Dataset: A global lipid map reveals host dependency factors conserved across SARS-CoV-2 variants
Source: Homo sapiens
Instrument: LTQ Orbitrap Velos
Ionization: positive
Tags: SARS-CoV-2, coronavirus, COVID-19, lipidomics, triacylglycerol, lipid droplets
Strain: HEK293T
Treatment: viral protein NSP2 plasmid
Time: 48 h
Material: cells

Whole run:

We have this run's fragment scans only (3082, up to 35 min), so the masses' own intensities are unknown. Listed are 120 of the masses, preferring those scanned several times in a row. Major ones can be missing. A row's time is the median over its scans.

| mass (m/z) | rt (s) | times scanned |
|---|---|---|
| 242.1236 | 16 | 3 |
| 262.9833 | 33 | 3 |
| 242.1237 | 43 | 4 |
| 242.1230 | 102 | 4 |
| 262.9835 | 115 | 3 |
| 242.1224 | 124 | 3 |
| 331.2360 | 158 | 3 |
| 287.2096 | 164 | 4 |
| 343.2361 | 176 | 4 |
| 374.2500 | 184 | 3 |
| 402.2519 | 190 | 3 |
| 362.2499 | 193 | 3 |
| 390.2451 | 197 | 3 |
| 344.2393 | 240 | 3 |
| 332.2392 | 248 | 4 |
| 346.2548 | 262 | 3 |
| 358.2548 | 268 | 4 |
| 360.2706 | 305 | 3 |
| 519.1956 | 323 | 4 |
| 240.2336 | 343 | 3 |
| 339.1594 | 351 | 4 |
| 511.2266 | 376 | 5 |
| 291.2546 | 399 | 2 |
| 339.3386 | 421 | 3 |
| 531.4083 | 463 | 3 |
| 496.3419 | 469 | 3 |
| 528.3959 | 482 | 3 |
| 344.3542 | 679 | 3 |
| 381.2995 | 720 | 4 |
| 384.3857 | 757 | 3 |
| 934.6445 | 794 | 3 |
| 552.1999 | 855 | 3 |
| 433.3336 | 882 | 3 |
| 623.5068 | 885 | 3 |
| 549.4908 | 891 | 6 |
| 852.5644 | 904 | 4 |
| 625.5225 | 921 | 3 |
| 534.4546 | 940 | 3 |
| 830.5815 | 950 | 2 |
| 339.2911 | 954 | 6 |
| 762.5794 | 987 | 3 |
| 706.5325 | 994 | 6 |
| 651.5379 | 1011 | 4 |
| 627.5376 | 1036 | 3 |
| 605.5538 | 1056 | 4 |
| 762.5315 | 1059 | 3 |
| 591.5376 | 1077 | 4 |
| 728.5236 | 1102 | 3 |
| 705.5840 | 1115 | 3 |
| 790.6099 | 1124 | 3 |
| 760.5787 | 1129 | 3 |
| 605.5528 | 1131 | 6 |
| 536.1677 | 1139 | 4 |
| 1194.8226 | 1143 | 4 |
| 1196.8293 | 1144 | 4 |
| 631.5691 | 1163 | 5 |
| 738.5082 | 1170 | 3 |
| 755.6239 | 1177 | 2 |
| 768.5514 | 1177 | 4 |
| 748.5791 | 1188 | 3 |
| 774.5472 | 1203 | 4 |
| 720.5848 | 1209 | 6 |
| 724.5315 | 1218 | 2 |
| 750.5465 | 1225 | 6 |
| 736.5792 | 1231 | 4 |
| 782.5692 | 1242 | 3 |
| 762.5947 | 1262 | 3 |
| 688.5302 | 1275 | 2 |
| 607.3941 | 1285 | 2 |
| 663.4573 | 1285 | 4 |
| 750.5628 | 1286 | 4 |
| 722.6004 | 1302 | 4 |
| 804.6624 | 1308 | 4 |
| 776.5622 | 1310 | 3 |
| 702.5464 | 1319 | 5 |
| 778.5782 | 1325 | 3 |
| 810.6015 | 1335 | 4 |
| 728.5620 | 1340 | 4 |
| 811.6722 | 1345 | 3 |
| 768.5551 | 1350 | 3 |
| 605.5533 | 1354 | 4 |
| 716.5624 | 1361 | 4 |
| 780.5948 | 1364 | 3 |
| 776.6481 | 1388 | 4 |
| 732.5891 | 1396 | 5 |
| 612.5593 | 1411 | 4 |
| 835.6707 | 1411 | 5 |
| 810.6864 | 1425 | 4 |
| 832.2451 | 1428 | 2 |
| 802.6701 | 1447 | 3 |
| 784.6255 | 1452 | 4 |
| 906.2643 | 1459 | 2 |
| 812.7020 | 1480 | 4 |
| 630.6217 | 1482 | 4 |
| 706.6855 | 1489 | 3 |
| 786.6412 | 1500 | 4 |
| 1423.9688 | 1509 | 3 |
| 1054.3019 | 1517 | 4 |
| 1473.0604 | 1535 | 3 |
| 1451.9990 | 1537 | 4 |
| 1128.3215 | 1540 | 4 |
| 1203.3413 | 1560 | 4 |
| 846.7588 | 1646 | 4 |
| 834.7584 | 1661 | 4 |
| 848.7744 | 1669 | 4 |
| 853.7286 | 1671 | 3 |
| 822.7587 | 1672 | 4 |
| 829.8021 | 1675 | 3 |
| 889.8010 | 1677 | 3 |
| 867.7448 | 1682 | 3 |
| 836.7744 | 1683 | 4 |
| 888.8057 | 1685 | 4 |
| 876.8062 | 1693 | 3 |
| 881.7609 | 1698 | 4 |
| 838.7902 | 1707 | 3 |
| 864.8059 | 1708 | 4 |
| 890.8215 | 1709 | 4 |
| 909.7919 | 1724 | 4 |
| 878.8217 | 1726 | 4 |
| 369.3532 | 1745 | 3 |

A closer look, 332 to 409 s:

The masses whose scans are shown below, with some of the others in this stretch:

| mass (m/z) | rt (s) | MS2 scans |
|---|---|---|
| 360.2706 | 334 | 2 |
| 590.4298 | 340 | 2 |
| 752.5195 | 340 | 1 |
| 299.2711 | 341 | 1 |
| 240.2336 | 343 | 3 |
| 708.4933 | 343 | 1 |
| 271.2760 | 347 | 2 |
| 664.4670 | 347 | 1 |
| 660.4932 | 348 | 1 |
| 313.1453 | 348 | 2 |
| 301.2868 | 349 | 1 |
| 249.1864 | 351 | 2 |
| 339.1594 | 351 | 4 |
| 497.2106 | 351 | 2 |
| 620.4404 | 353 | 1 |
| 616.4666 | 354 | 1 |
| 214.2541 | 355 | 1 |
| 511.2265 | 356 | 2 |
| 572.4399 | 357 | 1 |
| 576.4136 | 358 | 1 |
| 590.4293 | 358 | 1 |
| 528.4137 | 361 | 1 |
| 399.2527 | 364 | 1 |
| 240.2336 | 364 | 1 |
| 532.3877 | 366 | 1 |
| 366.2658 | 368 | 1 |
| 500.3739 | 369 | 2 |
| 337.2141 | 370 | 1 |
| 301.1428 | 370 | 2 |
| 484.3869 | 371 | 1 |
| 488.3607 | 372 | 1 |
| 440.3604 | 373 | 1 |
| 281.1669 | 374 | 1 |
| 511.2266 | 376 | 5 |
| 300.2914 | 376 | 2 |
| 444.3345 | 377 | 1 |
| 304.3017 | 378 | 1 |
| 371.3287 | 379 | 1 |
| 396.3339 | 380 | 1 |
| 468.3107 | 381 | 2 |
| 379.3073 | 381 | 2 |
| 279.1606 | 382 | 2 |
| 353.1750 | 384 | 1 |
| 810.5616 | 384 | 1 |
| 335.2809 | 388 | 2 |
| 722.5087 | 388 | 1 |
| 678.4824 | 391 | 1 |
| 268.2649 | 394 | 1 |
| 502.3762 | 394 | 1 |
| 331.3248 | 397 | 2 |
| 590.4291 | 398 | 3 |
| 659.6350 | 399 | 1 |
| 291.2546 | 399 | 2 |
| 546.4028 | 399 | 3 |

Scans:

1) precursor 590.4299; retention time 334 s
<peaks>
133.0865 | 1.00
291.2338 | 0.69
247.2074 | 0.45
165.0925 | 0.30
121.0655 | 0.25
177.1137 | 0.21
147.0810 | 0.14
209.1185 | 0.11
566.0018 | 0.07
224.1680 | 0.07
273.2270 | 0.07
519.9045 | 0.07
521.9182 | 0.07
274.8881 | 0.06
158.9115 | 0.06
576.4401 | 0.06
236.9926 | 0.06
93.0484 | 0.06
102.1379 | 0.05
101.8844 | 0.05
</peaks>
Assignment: [M+NH4]+ of C31H56O9; a weak lead is CCCCCCCCCc1ccc(OCCOCCOCCOCCOCCOCCOCCOCCO)cc1 or something close to it.
Peak formulas, by exact mass: 121.0655: C8H9O+; 147.0810: C10H11O+; 165.0925: C10H13O2+; 209.1185: C12H17O3+; 247.2074: C17H27O+; 291.2338: C19H31O2+
Ranked candidates for C31H56O9 [M+NH4]+: CCCCCCCCCc1ccc(OCCOCCOCCOCCOCCOCCOCCOCCO)cc1 0.29; CCC(C)CCC(CC)c1ccc(OCCOCCOCCOCCOCCOCCOCCOCCO)cc1 0.04; CCCCCCC(C)(C)c1ccc(OCCOCCOCCOCCOCCOCCOCCOCCO)cc1 0.04; CCCCC(CCCC)c1ccc(OCCOCCOCCOCCOCCOCCOCCOCCO)cc1 0.03; something else 0.60

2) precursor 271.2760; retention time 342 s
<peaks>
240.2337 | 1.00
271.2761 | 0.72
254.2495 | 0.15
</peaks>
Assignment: [M+H]+ of C16H34N2O; a weak lead is N-[3-(methylamino)propyl]dodecanamide, CCCCCCCCCCCC(=O)NCCCNC or something close to it.
Peak formulas, by exact mass: 240.2337: C15H30NO+ loss of CH5N; 254.2495: C16H32NO+ loss of NH3; 271.2761: C16H35N2O+ (precursor)

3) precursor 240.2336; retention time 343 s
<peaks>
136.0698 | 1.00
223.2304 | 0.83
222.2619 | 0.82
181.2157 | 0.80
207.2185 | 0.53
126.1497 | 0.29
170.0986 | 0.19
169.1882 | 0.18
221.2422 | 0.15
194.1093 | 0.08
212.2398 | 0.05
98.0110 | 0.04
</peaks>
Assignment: Best ion formula, uncertain: C15H30NO+. A better scan would help confirm this. Much of the strong signal is not assigned to this ion.

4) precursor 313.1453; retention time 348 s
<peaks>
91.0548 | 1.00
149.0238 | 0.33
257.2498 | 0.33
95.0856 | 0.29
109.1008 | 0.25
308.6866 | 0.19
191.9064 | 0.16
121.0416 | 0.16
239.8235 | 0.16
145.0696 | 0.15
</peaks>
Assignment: [M+H]+ of C19H20O4; a weak lead is Benzyl butyl phthalate, CCCCOC(=O)c1ccccc1C(=O)OCc1ccccc1 or something close to it. Class: Benzene and substituted derivatives. A better scan would help confirm this.
Peak formulas, by exact mass: 91.0548: C7H7+; 95.0856: C7H11+; 109.1008: C8H13+; 149.0238: C8H5O3+
Ranked candidates for C19H20O4 [M+H]+: Benzyl butyl phthalate, CCCCOC(=O)c1ccccc1C(=O)OCc1ccccc1 0.31; something else 0.69

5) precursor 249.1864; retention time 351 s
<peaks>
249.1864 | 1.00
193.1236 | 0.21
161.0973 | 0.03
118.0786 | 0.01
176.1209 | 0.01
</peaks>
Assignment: Likely formula C16H24O2 ([M+H]+, ion C16H25O2+).
Peak formulas, by exact mass: 161.0973: C11H13O+ loss of C5H12O; 193.1236: C12H17O2+ loss of C4H8; 249.1864: C16H25O2+ (precursor)

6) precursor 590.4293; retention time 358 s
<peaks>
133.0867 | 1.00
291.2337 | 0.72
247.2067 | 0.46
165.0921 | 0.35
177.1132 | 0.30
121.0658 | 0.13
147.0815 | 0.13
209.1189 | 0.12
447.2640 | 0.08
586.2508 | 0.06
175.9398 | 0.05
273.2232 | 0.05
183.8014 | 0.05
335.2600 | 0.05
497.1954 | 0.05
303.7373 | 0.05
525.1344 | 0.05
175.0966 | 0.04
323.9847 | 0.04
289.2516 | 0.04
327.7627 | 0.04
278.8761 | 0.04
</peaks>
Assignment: [M+NH4]+ of C31H56O9; a weak lead is CCCCCCCCCc1ccc(OCCOCCOCCOCCOCCOCCOCCOCCO)cc1 or something close to it.
Peak formulas, by exact mass: 121.0658: C8H9O+; 147.0815: C10H11O+; 165.0921: C10H13O2+; 175.0966: C8H15O4+; 209.1189: C12H17O3+; 247.2067: C17H27O+; 273.2232: C19H29O+; 291.2337: C19H31O2+
Ranked candidates for C31H56O9 [M+NH4]+: CCCCCCCCCc1ccc(OCCOCCOCCOCCOCCOCCOCCOCCO)cc1 0.29; CCC(C)CCC(CC)c1ccc(OCCOCCOCCOCCOCCOCCOCCOCCO)cc1 0.04; CCCCCCC(C)(C)c1ccc(OCCOCCOCCOCCOCCOCCOCCOCCO)cc1 0.04; CCCCC(CCCC)c1ccc(OCCOCCOCCOCCOCCOCCOCCOCCO)cc1 0.03; something else 0.60

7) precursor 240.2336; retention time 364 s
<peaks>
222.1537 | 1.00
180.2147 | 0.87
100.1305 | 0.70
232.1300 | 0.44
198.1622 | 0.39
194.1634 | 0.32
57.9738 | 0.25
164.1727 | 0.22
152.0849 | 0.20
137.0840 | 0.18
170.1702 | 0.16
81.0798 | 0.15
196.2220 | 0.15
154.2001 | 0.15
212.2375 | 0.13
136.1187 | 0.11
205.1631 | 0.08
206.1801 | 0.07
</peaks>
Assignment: Best ion formula, uncertain: C15H30NO+. A better scan would help confirm this. Much of the strong signal is not assigned to this ion.

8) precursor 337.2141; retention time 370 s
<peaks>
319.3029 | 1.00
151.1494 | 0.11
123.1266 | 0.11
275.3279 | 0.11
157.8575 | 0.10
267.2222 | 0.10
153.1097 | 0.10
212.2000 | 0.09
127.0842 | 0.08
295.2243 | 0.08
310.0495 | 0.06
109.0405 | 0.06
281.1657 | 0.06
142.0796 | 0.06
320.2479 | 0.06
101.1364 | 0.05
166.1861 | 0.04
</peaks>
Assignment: Fragments with one fitting formula: 151.1494 C11H19+, 109.0405 C5H5N2O+.

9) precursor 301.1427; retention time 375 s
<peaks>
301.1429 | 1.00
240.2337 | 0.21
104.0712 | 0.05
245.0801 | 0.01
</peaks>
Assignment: Best ion formula, uncertain: C16H22NaO4+.

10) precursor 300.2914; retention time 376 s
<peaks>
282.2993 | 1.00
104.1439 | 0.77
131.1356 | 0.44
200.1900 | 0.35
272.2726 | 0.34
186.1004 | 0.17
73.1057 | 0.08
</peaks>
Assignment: Composition C18H38NO2+; not identified further. Much of the strong signal is not assigned to this ion.

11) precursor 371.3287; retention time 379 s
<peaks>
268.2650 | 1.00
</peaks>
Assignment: Composition C21H43N2O3+; not identified further.
Peak formulas, by exact mass: 268.2650: C17H34NO+

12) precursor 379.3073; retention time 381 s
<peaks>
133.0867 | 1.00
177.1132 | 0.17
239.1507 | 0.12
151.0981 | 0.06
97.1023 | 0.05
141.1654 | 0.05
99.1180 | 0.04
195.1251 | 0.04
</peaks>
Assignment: [M+H]+ of C20H42O6; a weak lead is 2-[2-[2-[2-(2-decoxyethoxy)ethoxy]ethoxy]ethoxy]ethanol, CCCCCCCCCCOCCOCCOCCOCCOCCO or something close to it. Class: Organooxygen compounds.
Peak formulas, by exact mass: 97.1023: C7H13+; 99.1180: C7H15+; 133.0867: C6H13O3+; 141.1654: C10H21+; 151.0981: C6H15O4+; 177.1132: C8H17O4+; 239.1507: C10H23O6+

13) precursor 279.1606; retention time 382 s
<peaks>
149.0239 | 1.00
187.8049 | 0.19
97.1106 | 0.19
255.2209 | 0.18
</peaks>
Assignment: Likely formula C16H22O4 ([M+H]+, ion C16H23O4+). Class: Benzene and substituted derivatives.
Peak formulas, by exact mass: 149.0239: C8H5O3+

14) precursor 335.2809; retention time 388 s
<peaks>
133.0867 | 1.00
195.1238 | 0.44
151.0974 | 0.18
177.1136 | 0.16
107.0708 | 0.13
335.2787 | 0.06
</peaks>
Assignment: [M+H]+ of C18H38O5; a weak lead is 2-[2-[2-(2-decoxyethoxy)ethoxy]ethoxy]ethanol, CCCCCCCCCCOCCOCCOCCOCCO or something close to it. Class: Organooxygen compounds.
Peak formulas, by exact mass: 107.0708: C4H11O3+; 151.0974: C6H15O4+; 195.1238: C8H19O5+; 335.2787: C18H39O5+ (precursor)

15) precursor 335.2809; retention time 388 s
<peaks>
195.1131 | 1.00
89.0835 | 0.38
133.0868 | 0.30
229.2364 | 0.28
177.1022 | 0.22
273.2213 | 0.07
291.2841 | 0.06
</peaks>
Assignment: Composition C18H39O5+; not identified further. A better scan would help confirm this. Much of the strong signal is not assigned to this ion.

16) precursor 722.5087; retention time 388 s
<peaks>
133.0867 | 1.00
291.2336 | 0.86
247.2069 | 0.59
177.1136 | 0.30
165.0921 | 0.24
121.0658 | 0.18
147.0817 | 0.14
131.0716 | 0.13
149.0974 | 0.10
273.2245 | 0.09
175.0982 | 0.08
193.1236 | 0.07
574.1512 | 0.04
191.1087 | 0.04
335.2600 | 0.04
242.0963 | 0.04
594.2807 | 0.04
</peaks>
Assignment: [M+NH4]+ of C37H68O12; a weak lead is CCCCCCCCCc1ccc(OCCOCCOCCOCCOCCOCCOCCOCCOCCOCCOCCO)cc1 or something close to it. Class: Phenol ethers.
Peak formulas, by exact mass: 121.0658: C8H9O+; 131.0716: C6H11O3+; 133.0867: C6H13O3+; 147.0817: C10H11O+; 149.0974: C10H13O+; 165.0921: C10H13O2+; 175.0982: C8H15O4+; 177.1136: C8H17O4+; 193.1236: C12H17O2+; 247.2069: C17H27O+; 291.2336: C19H31O2+; 335.2600: C21H35O3+
Ranked candidates for C37H68O12 [M+NH4]+: CCCCCCCCCc1ccc(OCCOCCOCCOCCOCCOCCOCCOCCOCCOCCOCCO)cc1 0.39; CCCCCCC(C)(C)c1ccc(OCCOCCOCCOCCOCCOCCOCCOCCOCCOCCOCCO)cc1 0.05; CCC(C)CCC(CC)c1ccc(OCCOCCOCCOCCOCCOCCOCCOCCOCCOCCOCCO)cc1 0.05; CCCCCC(C)(CC)c1ccc(OCCOCCOCCOCCOCCOCCOCCOCCOCCOCCOCCO)cc1 0.04; something else 0.47

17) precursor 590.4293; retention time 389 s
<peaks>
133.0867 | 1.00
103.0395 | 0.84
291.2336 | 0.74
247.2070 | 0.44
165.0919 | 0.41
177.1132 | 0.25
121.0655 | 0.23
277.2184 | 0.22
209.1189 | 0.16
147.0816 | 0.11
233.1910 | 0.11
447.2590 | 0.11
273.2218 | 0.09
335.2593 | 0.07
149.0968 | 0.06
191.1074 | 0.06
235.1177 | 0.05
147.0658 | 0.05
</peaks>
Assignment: [M+NH4]+ of C31H56O9; a weak lead is CCCCCCCCCc1ccc(OCCOCCOCCOCCOCCOCCOCCOCCO)cc1 or something close to it.
Peak formulas, by exact mass: 103.0395: C4H7O3+; 121.0655: C8H9O+; 147.0658: C6H11O4+; 147.0816: C10H11O+; 149.0968: C10H13O+; 165.0919: C10H13O2+; 191.1074: C12H15O2+; 209.1189: C12H17O3+; 233.1910: C16H25O+; 247.2070: C17H27O+; 273.2218: C19H29O+; 277.2184: C18H29O2+; 291.2336: C19H31O2+
Ranked candidates for C31H56O9 [M+NH4]+: CCCCCCCCCc1ccc(OCCOCCOCCOCCOCCOCCOCCOCCO)cc1 0.22; CCCCCCC(C)(C)c1ccc(OCCOCCOCCOCCOCCOCCOCCOCCO)cc1 0.11; something else 0.67

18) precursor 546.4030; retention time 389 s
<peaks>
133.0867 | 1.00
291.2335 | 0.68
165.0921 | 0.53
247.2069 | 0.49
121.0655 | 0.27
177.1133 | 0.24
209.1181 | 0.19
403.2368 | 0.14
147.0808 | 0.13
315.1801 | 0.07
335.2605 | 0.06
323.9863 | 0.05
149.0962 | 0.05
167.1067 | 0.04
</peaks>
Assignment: [M+NH4]+ of C29H52O8; a weak lead is CCCCCCCCCc1ccc(OCCOCCOCCOCCOCCOCCOCCO)cc1 or something close to it.
Peak formulas, by exact mass: 121.0655: C8H9O+; 147.0808: C10H11O+; 149.0962: C10H13O+; 165.0921: C10H13O2+; 167.1067: C10H15O2+; 209.1181: C12H17O3+; 247.2069: C17H27O+; 291.2335: C19H31O2+
Ranked candidates for C29H52O8 [M+NH4]+: CCCCCCCCCc1ccc(OCCOCCOCCOCCOCCOCCOCCO)cc1 0.21; CCCCCCC(C)(C)c1ccc(OCCOCCOCCOCCOCCOCCOCCO)cc1 0.17; something else 0.62

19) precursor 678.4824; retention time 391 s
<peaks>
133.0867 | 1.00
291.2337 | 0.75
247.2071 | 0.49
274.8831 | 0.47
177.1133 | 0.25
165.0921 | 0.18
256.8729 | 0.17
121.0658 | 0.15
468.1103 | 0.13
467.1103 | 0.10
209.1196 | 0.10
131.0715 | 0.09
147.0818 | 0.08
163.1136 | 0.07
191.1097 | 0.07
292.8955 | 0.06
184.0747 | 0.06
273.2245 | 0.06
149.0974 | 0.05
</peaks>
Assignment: [M+NH4]+ of C35H64O11; a weak lead is CCCCCCCCCc1ccc(OCCOCCOCCOCCOCCOCCOCCOCCOCCOCCO)cc1 or something close to it. Class: Phenol ethers.
Peak formulas, by exact mass: 121.0658: C8H9O+; 131.0715: C6H11O3+; 133.0867: C6H13O3+; 147.0818: C10H11O+; 149.0974: C10H13O+; 163.1136: C11H15O+; 165.0921: C10H13O2+; 177.1133: C8H17O4+; 247.2071: C17H27O+; 291.2337: C19H31O2+
Ranked candidates for C35H64O11 [M+NH4]+: CCCCCCCCCc1ccc(OCCOCCOCCOCCOCCOCCOCCOCCOCCOCCO)cc1 0.34; CC(C)CC(C)CC(C)c1ccc(OCCOCCOCCOCCOCCOCCOCCOCCOCCOCCO)cc1 0.06; CCC(C)CCC(CC)c1ccc(OCCOCCOCCOCCOCCOCCOCCOCCOCCOCCO)cc1 0.06; CCCCCCC(C)(C)c1ccc(OCCOCCOCCOCCOCCOCCOCCOCCOCCOCCO)cc1 0.04; CC(C)CCCCCCc1ccc(OCCOCCOCCOCCOCCOCCOCCOCCOCCOCCO)cc1 0.03; something else 0.47

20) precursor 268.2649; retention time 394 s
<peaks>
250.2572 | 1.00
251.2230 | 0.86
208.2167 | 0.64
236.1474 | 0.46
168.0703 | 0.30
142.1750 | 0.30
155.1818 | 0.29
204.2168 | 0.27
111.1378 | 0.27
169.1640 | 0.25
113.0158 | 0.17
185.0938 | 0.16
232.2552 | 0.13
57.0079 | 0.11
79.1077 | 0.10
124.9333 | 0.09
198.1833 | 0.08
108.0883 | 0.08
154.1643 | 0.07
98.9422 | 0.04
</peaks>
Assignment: Best ion formula, uncertain: C17H34NO+. A better scan would help confirm this. Much of the strong signal is not assigned to this ion.

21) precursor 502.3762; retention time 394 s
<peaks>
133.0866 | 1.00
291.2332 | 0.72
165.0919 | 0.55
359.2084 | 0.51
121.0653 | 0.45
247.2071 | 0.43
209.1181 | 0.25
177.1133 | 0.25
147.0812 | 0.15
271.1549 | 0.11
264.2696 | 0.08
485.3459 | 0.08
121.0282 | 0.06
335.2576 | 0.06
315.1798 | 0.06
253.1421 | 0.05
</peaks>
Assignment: [M+NH4]+ of C27H48O7; a weak lead is CCCCCCCCCc1ccc(OCCOCCOCCOCCOCCOCCO)cc1 or something close to it. Class: Benzene and substituted derivatives.
Peak formulas, by exact mass: 121.0282: C7H5O2+; 121.0653: C8H9O+; 147.0812: C10H11O+; 165.0919: C10H13O2+; 209.1181: C12H17O3+; 247.2071: C17H27O+; 264.2696: C18H34N+; 271.1549: C14H23O5+; 359.2084: C18H31O7+
Ranked candidates for C27H48O7 [M+NH4]+: CCCCCCCCCc1ccc(OCCOCCOCCOCCOCCOCCO)cc1 0.37; CCCCCCC(C)(C)c1ccc(OCCOCCOCCOCCOCCOCCO)cc1 0.29; CCC(C)CCC(CC)c1ccc(OCCOCCOCCOCCOCCOCCO)cc1 0.04; something else 0.30

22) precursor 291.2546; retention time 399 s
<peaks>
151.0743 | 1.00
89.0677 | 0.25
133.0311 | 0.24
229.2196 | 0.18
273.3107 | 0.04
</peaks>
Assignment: Composition C16H35O4+; not identified further. A better scan would help confirm this.

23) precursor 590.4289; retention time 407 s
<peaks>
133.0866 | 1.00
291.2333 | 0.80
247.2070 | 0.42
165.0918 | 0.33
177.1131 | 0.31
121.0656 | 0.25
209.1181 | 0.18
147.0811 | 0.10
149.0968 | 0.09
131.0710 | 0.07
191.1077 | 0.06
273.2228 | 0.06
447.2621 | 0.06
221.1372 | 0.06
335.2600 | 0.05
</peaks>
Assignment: [M+NH4]+ of C31H56O9; a weak lead is CCCCCCCCCc1ccc(OCCOCCOCCOCCOCCOCCOCCOCCO)cc1 or something close to it.
Peak formulas, by exact mass: 121.0656: C8H9O+; 131.0710: C6H11O3+; 147.0811: C10H11O+; 149.0968: C10H13O+; 165.0918: C10H13O2+; 191.1077: C12H15O2+; 209.1181: C12H17O3+; 247.2070: C17H27O+; 273.2228: C19H29O+; 291.2333: C19H31O2+; 447.2621: C22H39O9+
Ranked candidates for C31H56O9 [M+NH4]+: CCCCCCCCCc1ccc(OCCOCCOCCOCCOCCOCCOCCOCCO)cc1 0.32; CCCCCCC(C)(C)c1ccc(OCCOCCOCCOCCOCCOCCOCCOCCO)cc1 0.06; CCC(C)CCC(CC)c1ccc(OCCOCCOCCOCCOCCOCCOCCOCCO)cc1 0.04; CCCCC(CCCC)c1ccc(OCCOCCOCCOCCOCCOCCOCCOCCO)cc1 0.04; CCCCCC(C)(CC)c1ccc(OCCOCCOCCOCCOCCOCCOCCOCCO)cc1 0.03; something else 0.51

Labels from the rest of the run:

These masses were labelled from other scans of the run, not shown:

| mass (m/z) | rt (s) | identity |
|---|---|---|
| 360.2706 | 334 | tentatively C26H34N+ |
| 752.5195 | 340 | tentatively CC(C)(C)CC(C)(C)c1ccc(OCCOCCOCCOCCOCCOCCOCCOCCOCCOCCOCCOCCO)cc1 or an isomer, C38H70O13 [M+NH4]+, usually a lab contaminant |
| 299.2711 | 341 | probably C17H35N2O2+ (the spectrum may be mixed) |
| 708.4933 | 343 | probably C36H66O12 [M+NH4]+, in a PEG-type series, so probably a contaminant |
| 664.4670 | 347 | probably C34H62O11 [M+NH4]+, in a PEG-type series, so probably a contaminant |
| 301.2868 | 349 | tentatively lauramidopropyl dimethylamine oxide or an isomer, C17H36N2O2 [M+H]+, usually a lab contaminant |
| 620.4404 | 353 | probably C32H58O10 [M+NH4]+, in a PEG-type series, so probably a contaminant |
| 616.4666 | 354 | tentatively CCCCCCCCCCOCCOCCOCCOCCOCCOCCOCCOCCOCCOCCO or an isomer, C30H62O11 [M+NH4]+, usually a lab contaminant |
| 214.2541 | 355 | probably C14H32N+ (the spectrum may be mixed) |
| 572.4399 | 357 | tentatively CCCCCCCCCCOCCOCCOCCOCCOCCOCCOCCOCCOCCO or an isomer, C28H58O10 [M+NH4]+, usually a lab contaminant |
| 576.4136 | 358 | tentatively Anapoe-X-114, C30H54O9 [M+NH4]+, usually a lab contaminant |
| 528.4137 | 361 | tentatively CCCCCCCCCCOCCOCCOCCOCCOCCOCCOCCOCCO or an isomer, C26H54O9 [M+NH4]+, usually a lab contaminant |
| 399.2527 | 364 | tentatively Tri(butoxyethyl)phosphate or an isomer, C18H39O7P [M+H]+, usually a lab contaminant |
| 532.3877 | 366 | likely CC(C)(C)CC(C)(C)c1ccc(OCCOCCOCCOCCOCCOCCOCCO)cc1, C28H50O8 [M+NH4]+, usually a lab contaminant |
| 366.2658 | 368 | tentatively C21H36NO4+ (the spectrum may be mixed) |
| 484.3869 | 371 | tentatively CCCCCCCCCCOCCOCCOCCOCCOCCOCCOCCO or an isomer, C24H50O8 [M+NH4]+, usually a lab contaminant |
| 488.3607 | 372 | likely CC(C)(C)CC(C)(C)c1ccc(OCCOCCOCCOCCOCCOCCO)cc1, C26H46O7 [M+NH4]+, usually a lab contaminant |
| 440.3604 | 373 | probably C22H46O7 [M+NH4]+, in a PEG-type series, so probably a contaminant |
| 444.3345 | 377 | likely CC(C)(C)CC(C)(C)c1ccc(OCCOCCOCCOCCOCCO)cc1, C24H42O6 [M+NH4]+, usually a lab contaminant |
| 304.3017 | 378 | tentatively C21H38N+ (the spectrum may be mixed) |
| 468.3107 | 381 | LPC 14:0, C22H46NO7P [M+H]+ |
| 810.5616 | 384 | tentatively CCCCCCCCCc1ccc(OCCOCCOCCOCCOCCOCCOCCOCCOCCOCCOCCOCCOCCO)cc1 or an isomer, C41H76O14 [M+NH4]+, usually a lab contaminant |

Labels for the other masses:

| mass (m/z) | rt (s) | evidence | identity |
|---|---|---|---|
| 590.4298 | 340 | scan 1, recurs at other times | tentatively CCCCCCCCCc1ccc(OCCOCCOCCOCCOCCOCCOCCOCCO)cc1 or an isomer, C31H56O9 [M+NH4]+, usually a lab contaminant (perhaps background, or a peak's tail) |
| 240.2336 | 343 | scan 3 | tentatively C15H30NO+ (the spectrum may be mixed) |
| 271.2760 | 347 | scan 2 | tentatively N-[3-(methylamino)propyl]dodecanamide or an isomer, C16H34N2O [M+H]+, usually a lab contaminant |
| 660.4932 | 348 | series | probably a PEG-type polymer or detergent, one of a series 44.026 Da apart in neutral mass |
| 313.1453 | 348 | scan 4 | tentatively Benzyl butyl phthalate or an isomer, C19H20O4 [M+H]+, usually a lab contaminant |
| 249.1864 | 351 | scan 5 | probably C16H24O2 [M+H]+ |
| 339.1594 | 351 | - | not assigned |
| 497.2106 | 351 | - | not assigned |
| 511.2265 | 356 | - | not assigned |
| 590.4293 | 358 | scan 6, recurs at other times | tentatively CCCCCCCCCc1ccc(OCCOCCOCCOCCOCCOCCOCCOCCO)cc1 or an isomer, C31H56O9 [M+NH4]+, usually a lab contaminant (perhaps background, or a peak's tail) |
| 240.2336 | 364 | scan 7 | tentatively C15H30NO+ (the spectrum may be mixed) |
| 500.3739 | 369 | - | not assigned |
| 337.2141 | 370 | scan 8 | not assigned |
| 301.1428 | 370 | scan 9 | tentatively C16H22NaO4+ |
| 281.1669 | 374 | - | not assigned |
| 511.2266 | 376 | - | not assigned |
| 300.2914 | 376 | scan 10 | probably C18H38NO2+ (the spectrum may be mixed) |
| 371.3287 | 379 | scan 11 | C21H43N2O3+ |
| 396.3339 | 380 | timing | probably [M+NH4]+ of the molecule that gives 379.3073 (C20H42O6), usually a lab contaminant |
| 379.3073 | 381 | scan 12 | tentatively 2-[2-[2-[2-(2-decoxyethoxy)ethoxy]ethoxy]ethoxy]ethanol or an isomer, C20H42O6 [M+H]+, usually a lab contaminant |
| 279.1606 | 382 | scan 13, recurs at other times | probably C16H22O4 [M+H]+ (perhaps background, or a peak's tail) |
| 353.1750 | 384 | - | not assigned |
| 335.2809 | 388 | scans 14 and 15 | tentatively 2-[2-[2-(2-decoxyethoxy)ethoxy]ethoxy]ethanol or an isomer, C18H38O5 [M+H]+, usually a lab contaminant |
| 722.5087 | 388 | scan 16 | tentatively CCCCCCCCCc1ccc(OCCOCCOCCOCCOCCOCCOCCOCCOCCOCCOCCO)cc1 or an isomer, C37H68O12 [M+NH4]+, usually a lab contaminant |
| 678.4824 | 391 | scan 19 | tentatively CCCCCCCCCc1ccc(OCCOCCOCCOCCOCCOCCOCCOCCOCCOCCO)cc1 or an isomer, C35H64O11 [M+NH4]+, usually a lab contaminant |
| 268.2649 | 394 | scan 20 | tentatively C17H34NO+ (the spectrum may be mixed) |
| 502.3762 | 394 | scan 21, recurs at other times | tentatively CCCCCCCCCc1ccc(OCCOCCOCCOCCOCCOCCO)cc1 or an isomer, C27H48O7 [M+NH4]+, usually a lab contaminant (perhaps background, or a peak's tail) |
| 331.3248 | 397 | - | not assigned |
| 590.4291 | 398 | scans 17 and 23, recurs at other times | tentatively CCCCCCCCCc1ccc(OCCOCCOCCOCCOCCOCCOCCOCCO)cc1 or an isomer, C31H56O9 [M+NH4]+, usually a lab contaminant (perhaps background, or a peak's tail) |
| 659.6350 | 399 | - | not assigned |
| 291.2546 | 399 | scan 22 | probably C16H35O4+ |
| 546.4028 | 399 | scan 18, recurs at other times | tentatively CCCCCCCCCc1ccc(OCCOCCOCCOCCOCCOCCOCCO)cc1 or an isomer, C29H52O8 [M+NH4]+, usually a lab contaminant (perhaps background, or a peak's tail) |

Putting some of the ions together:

- At 381 s, 2 masses probably come from one molecule, tentatively 2-[2-[2-[2-(2-decoxyethoxy)ethoxy]ethoxy]ethoxy]ethanol or an isomer (C20H42O6), usually a lab contaminant: 379.3073 [M+H]+ and 396.3339 [M+NH4]+.